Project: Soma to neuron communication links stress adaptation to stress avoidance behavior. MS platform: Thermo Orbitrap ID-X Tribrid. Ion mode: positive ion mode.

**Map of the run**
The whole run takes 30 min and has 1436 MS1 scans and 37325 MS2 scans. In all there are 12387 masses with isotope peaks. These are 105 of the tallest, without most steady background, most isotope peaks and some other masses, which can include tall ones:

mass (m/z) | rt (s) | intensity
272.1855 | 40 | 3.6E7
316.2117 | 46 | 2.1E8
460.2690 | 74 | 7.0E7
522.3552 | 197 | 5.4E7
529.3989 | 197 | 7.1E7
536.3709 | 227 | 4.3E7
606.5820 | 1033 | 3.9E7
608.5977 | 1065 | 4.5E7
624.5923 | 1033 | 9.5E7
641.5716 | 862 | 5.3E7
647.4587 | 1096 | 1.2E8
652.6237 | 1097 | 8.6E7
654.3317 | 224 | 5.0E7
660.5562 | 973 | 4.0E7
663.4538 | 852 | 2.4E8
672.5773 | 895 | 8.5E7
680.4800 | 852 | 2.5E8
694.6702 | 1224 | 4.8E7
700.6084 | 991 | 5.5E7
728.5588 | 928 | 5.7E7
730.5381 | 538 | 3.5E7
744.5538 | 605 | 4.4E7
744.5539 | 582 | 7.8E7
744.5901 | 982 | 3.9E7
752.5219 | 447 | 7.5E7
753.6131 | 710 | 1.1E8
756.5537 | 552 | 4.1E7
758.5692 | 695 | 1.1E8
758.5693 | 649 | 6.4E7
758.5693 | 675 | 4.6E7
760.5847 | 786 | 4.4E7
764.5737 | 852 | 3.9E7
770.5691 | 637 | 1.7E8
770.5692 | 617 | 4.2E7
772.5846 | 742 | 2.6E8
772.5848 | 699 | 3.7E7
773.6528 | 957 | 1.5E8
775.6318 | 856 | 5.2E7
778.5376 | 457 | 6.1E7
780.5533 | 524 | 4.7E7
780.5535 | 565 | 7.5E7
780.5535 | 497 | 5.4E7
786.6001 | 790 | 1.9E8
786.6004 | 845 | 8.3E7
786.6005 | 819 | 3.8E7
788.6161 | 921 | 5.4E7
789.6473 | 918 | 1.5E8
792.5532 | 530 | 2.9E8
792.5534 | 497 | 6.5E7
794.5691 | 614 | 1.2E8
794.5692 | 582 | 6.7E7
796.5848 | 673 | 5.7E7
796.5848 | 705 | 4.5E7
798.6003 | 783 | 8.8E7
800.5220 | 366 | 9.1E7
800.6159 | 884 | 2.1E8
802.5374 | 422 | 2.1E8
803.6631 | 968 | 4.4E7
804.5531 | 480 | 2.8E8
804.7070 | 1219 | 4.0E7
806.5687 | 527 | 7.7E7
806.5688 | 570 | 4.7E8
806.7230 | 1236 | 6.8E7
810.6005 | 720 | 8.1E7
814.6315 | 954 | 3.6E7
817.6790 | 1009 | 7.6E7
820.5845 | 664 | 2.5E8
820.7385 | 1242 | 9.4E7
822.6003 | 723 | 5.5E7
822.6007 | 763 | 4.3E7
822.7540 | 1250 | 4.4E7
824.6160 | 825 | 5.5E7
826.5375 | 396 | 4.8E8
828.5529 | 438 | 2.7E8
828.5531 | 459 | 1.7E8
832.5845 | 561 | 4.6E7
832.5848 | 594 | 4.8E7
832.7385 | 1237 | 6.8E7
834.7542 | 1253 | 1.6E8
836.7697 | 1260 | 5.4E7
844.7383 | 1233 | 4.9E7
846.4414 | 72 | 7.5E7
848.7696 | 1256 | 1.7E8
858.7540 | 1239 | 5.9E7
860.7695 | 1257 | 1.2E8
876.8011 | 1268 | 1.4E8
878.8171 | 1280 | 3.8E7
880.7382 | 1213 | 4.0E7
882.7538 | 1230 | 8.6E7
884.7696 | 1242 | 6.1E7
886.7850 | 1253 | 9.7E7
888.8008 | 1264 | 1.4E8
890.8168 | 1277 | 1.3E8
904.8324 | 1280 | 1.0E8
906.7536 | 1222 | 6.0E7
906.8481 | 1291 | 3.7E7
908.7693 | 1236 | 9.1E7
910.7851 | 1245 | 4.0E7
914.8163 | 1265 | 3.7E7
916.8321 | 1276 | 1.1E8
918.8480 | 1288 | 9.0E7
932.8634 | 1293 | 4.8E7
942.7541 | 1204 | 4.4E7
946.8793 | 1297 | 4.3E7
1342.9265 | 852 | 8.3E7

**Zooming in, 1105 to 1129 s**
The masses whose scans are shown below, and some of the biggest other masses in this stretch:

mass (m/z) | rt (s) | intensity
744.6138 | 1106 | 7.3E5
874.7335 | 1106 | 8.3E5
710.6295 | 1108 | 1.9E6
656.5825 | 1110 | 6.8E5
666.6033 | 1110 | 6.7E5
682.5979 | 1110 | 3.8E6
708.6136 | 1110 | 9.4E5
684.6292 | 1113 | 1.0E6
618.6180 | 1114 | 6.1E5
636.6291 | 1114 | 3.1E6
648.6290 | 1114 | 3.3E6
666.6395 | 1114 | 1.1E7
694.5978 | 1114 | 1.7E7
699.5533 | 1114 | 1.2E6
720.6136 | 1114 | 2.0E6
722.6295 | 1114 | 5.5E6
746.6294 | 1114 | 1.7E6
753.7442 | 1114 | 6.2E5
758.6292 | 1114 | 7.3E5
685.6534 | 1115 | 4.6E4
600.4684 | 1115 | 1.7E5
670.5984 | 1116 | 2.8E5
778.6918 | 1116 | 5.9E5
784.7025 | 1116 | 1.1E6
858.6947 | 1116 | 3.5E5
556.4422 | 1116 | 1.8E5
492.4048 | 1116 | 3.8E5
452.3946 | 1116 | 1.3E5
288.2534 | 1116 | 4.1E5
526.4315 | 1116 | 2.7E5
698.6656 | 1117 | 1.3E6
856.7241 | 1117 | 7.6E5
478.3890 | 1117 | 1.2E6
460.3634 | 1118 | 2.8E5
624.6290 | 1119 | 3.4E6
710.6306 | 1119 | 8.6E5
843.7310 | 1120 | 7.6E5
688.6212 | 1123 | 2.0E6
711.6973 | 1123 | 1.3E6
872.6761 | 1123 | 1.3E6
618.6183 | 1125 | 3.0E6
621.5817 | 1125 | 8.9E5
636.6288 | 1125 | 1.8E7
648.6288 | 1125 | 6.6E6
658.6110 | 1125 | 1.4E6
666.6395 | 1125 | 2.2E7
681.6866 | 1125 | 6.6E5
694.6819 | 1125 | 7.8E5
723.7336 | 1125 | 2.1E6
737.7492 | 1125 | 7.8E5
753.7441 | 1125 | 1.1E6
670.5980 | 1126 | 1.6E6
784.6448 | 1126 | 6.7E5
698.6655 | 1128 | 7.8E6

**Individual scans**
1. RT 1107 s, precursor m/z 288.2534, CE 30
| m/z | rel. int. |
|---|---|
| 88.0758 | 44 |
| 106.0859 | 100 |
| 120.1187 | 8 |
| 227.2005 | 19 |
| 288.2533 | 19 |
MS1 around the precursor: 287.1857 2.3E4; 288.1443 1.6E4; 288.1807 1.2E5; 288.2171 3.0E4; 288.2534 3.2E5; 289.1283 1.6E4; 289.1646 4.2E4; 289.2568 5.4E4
Lauryl diethanolamide, CCCCCCCCCCCC(=O)N(CCO)CCO or a close isomer (C16H33NO3, [M+H]+). (p = 0.99). Class: Fatty Acyls.
Structure candidates for C16H33NO3 [M+H]+, most likely first:
Lauryl diethanolamide, CCCCCCCCCCCC(=O)N(CCO)CCO 16%
none of these 84%
Fragment ions:
88.0758 C4H10NO+
106.0859 C4H12NO2+
227.2005 C14H27O2+
288.2533 C16H34NO3+ precursor

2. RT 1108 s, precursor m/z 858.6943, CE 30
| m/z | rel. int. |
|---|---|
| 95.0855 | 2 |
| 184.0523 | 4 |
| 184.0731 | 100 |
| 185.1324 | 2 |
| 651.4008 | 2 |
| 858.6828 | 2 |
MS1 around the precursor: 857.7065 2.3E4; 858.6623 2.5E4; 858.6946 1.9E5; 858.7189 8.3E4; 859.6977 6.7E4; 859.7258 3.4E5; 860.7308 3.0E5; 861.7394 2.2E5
Fragments are those of a phosphatidylcholine. Mass fits PC 41:1, C49H96NO8P, as [M+H]+.
Fragment ions:
184.0731 C5H15NO4P+
858.6828 C49H97NO8P+ precursor

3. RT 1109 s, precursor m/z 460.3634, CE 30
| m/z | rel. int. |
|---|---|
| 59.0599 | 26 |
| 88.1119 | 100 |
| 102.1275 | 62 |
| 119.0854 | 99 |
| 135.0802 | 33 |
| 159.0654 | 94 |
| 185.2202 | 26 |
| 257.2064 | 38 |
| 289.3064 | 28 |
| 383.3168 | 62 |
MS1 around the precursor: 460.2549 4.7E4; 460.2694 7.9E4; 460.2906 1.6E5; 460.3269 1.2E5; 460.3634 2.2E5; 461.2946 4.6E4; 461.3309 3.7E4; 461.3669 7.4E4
Composition C25H50NO6+; not identified further. (p = 0.96).
Fragment ions:
119.0854 C9H11+
135.0802 C9H11O+
159.0654 C7H11O4+

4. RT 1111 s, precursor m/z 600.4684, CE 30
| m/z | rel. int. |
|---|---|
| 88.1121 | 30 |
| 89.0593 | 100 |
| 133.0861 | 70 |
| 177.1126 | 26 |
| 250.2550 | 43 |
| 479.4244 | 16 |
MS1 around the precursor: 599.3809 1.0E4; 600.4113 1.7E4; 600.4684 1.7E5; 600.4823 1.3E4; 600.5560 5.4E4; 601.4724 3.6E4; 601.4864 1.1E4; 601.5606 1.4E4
Composition C30H66NO10+; not identified further. (p = 0.90). Class: Organooxygen compounds.
Fragment ions:
89.0593 C4H9O2+
133.0861 C6H13O3+
177.1126 C8H17O4+

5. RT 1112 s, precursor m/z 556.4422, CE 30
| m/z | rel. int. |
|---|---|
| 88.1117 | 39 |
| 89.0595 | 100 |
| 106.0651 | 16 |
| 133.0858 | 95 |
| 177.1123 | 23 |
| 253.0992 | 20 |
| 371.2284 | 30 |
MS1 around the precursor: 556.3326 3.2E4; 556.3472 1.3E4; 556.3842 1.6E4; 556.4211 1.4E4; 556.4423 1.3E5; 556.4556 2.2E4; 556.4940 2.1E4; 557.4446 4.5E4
Composition C28H62NO9+; not identified further. (p = 1.00). Class: Organooxygen compounds.
Fragment ions:
89.0595 C4H9O2+
133.0858 C6H13O3+
177.1123 C8H17O4+

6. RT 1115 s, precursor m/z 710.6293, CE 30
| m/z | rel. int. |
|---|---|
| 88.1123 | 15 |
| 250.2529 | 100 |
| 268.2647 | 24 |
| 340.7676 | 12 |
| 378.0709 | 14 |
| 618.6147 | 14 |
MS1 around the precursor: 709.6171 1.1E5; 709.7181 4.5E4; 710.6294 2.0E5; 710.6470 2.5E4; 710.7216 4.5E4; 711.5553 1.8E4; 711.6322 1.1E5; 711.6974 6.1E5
Ion formula probably C43H84NO6+. This scan alone may not settle the call. (p = 0.74).
Fragment ions:
250.2529 C17H32N+

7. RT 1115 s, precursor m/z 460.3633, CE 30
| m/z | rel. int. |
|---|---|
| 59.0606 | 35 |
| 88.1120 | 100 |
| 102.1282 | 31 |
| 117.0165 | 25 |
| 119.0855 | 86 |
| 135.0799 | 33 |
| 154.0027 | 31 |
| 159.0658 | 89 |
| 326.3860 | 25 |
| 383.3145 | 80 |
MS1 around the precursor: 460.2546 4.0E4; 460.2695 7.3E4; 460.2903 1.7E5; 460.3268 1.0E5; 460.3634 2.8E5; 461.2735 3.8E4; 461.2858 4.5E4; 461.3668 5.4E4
Composition C25H50NO6+; not identified further. (p = 0.96).
Fragment ions:
119.0855 C9H11+
135.0799 C9H11O+
159.0658 C7H11O4+
383.3145 C23H43O4+

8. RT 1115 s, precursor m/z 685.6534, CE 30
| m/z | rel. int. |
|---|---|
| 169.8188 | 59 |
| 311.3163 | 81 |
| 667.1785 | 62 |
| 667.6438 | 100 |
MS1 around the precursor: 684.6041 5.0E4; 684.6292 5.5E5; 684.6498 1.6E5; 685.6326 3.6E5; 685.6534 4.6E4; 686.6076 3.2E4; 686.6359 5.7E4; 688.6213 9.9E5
Ion formula probably C42H86NO5+. The selected precursor is its M+1 isotope peak. The spectrum may be mixed.

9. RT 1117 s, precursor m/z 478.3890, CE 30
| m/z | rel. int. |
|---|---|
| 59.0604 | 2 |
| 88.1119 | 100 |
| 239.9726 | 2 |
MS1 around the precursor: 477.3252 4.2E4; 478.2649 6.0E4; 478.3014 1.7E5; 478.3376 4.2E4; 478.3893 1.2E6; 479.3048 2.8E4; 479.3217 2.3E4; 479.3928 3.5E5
Composition C29H52NO4+; not identified further. (p = 0.93). Class: Steroids and steroid derivatives.
Fragment ions:
88.1119 C5H14N+

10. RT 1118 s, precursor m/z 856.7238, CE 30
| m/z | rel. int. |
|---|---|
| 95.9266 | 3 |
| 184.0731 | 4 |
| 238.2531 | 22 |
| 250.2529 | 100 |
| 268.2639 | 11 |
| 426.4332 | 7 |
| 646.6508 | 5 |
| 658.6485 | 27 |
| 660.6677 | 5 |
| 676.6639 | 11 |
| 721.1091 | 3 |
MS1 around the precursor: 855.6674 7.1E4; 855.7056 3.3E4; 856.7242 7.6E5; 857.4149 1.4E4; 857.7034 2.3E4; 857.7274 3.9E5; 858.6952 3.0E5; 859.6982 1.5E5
Lipid HexCer 44:1;O3 (C50H97NO9, [M+H]+); chains and positions are not fixed. (p = 0.96).
Fragment ions:
238.2531 C16H32N+
250.2529 C17H32N+
268.2639 C17H34NO+
658.6485 C44H84NO2+

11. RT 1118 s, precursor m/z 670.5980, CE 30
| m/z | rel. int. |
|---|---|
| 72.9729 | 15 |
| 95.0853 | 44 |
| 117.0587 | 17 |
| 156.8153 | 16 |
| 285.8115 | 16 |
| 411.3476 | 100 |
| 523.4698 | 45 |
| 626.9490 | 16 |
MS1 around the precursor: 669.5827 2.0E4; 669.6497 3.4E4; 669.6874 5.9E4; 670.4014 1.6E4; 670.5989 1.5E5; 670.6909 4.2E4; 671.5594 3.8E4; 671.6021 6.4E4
Lipid: TG 37:0 (C40H76O6, [M+NH4]+).
Fragment ions:
95.0853 C7H11+
523.4698 C33H63O4+

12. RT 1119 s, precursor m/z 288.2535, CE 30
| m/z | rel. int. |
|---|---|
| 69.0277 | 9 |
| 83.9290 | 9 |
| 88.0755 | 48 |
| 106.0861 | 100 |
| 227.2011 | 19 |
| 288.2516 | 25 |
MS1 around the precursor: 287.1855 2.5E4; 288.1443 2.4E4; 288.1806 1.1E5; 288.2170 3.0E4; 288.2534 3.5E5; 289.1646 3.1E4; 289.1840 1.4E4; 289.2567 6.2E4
Lauryl diethanolamide, CCCCCCCCCCCC(=O)N(CCO)CCO or a close isomer (C16H33NO3, [M+H]+). (p = 0.99). Class: Fatty Acyls.
Structure candidates for C16H33NO3 [M+H]+, most likely first:
Lauryl diethanolamide, CCCCCCCCCCCC(=O)N(CCO)CCO 16%
none of these 84%
Fragment ions:
88.0755 C4H10NO+
106.0861 C4H12NO2+
227.2011 C14H27O2+
288.2516 C16H34NO3+ precursor

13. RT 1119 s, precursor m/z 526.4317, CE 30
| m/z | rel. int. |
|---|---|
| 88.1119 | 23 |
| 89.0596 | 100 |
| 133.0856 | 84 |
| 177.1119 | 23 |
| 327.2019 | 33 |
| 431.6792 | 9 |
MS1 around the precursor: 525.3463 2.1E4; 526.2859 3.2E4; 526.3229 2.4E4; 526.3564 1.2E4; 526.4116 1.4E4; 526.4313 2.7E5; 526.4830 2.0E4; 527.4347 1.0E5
Composition C27H60NO8+; not identified further. (p = 0.99) Class: Organooxygen compounds.

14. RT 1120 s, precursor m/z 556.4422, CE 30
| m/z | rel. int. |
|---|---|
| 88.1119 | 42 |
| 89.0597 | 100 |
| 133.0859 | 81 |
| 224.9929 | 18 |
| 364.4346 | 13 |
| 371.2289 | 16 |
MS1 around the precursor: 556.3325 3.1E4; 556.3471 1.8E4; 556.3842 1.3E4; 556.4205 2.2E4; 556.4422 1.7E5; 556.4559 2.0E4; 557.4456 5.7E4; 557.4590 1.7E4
Composition C28H62NO9+; not identified further. (p = 1.00). Class: Organooxygen compounds.
Fragment ions:
89.0597 C4H9O2+
133.0859 C6H13O3+

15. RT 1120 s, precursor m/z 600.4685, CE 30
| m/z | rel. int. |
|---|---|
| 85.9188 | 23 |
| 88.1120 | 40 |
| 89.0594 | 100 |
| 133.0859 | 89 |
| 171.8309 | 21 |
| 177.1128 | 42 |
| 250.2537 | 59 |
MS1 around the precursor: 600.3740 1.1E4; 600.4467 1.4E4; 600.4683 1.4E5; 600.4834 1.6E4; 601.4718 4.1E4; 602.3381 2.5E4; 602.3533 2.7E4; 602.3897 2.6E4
Ion formula probably C30H66NO10+. (p = 0.61).
Fragment ions:
89.0594 C4H9O2+
133.0859 C6H13O3+

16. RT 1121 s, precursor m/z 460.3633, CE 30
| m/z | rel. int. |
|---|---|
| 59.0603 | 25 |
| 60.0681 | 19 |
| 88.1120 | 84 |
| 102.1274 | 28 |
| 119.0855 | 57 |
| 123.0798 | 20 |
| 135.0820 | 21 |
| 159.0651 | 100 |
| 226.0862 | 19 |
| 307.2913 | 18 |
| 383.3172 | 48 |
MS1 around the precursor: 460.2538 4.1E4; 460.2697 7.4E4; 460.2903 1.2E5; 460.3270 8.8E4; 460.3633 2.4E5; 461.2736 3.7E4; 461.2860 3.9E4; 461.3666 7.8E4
Composition C25H50NO6+; not identified further. (p = 0.96).
Fragment ions:
119.0855 C9H11+
123.0798 C8H11O+
159.0651 C7H11O4+

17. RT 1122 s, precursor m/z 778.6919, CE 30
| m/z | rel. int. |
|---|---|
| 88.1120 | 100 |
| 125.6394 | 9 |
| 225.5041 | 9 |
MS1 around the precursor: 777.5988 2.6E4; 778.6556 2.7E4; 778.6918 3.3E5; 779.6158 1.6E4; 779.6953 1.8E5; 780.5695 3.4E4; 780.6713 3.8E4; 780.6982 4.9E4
Ion formula probably C48H92NO6+. This scan alone may not settle the call. (p = 0.88)

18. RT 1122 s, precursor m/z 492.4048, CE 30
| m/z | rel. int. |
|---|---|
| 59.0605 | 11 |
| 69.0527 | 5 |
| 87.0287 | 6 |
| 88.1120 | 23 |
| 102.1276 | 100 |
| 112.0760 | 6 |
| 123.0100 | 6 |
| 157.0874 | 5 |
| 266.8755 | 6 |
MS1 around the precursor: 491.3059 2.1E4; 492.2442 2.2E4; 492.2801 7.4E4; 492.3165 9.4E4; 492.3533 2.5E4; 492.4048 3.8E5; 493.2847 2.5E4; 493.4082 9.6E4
Ion formula probably C30H54NO4+. (p = 0.65).
Fragment ions:
88.1120 C5H14N+
102.1276 C6H16N+
112.0760 C6H10NO+

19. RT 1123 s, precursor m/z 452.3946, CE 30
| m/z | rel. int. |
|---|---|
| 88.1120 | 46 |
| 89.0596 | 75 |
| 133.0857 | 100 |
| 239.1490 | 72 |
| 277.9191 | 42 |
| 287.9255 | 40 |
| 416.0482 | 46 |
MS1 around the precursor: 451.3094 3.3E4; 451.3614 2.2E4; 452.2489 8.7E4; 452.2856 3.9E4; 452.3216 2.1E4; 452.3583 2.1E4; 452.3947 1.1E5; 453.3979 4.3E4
Ion formula probably C24H54NO6+. (p = 0.80) Class: Organooxygen compounds. The spectrum may be mixed.
Fragment ions:
239.1490 C10H23O6+

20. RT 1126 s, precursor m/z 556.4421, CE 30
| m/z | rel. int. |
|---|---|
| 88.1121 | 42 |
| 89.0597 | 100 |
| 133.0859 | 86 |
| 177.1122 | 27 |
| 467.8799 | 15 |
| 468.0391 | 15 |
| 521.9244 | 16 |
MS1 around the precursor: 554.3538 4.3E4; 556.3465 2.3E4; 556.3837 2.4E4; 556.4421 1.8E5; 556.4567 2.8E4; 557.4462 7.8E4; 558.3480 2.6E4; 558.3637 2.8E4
Composition C28H62NO9+; not identified further. (p = 1.00). Class: Organooxygen compounds.
Fragment ions:
89.0597 C4H9O2+
133.0859 C6H13O3+
177.1122 C8H17O4+

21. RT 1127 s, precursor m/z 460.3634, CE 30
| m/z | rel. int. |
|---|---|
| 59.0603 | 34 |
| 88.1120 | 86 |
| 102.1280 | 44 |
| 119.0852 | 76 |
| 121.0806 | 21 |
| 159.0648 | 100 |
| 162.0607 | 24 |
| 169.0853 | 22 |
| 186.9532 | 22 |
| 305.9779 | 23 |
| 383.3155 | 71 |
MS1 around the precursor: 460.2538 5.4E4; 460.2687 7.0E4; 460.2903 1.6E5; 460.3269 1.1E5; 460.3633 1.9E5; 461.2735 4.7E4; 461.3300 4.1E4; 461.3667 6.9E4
Composition C25H50NO6+; not identified further. (p = 0.96).
Fragment ions:
119.0852 C9H11+
159.0648 C7H11O4+
169.0853 C9H13O3+
383.3155 C23H43O4+

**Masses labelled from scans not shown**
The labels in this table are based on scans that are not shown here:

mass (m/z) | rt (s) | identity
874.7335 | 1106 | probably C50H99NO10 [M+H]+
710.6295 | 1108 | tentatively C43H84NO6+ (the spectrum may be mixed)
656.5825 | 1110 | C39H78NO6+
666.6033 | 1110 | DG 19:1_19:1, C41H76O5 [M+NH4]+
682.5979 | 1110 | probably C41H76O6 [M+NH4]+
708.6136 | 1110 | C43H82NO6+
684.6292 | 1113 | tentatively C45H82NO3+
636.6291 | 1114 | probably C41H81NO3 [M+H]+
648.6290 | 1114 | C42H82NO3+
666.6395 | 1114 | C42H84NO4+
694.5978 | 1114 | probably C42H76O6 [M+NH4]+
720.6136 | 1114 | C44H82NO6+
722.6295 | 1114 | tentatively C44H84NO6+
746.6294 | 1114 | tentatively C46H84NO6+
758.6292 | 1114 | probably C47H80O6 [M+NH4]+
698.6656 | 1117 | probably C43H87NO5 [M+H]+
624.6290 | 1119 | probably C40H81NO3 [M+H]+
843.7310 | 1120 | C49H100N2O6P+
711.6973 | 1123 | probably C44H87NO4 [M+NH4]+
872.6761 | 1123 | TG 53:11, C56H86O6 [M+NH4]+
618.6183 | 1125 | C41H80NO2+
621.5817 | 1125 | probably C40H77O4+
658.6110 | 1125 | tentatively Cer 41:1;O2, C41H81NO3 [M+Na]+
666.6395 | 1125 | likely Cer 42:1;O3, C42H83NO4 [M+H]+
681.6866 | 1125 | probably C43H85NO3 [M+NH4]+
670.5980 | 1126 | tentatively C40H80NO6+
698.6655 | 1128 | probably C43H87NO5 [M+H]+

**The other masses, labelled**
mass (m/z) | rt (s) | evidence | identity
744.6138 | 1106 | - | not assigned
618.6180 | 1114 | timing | probably [M+H-H2O]+ of the molecule that gives 636.6291 (C41H81NO3)
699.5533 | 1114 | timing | probably [M+Na]+ of the molecule that gives 694.5978 (C42H76O6)
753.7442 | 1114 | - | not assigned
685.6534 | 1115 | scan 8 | perhaps an isotope peak of C42H86NO5+
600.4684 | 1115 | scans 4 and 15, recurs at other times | C30H66NO10+ (perhaps background, or a peak's tail)
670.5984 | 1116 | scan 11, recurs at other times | TG 37:0, C40H76O6 [M+NH4]+ (perhaps background, or a peak's tail)
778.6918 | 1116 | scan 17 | tentatively C48H92NO6+
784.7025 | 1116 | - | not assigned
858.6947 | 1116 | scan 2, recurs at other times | PC 41:1, C49H96NO8P [M+H]+ (perhaps background, or a peak's tail)
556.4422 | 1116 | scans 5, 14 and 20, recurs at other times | C28H62NO9+ (perhaps background, or a peak's tail)
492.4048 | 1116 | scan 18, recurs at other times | tentatively C30H54NO4+ (perhaps background, or a peak's tail)
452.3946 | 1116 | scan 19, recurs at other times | tentatively C24H54NO6+ (the spectrum may be mixed) (perhaps background, or a peak's tail)
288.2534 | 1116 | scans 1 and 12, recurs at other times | Lauryl diethanolamide or an isomer, C16H33NO3 [M+H]+, usually a lab contaminant (perhaps background, or a peak's tail)
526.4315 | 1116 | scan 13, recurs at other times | C27H60NO8+ (perhaps background, or a peak's tail)
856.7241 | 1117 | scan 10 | HexCer 44:1;O3, C50H97NO9 [M+H]+
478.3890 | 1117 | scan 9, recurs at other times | C29H52NO4+ (perhaps background, or a peak's tail)
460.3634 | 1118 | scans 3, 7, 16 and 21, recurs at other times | C25H50NO6+ (perhaps background, or a peak's tail)
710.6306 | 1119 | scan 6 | tentatively C43H84NO6+
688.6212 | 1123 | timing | probably [M+Na]+ of the molecule that gives 666.6395 (likely Cer 42:1;O3)
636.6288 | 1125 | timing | probably [M+H]+ of the molecule that gives 658.6110 (tentatively Cer 41:1;O2)
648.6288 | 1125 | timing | probably [M+H-H2O]+ of the molecule that gives 666.6395 (likely Cer 42:1;O3)
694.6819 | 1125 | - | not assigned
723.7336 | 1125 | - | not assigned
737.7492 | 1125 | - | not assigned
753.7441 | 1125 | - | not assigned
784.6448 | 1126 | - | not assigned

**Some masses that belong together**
- At 1114 s, 2 masses probably come from one molecule, C42H76O6: 694.5978 [M+NH4]+ and 699.5533 [M+Na]+.
- At 1114 s, 2 masses probably come from one molecule, C41H81NO3: 636.6291 [M+H]+ and 618.6180 [M+H-H2O]+.
- At 1125 s, 3 masses probably come from one molecule, likely Cer 42:1;O3 (C42H83NO4): 666.6395 [M+H]+, 688.6212 [M+Na]+ and 648.6288 [M+H-H2O]+.
- At 1125 s, 2 masses probably come from one molecule, tentatively Cer 41:1;O2 (C41H81NO3): 658.6110 [M+Na]+ and 636.6288 [M+H]+.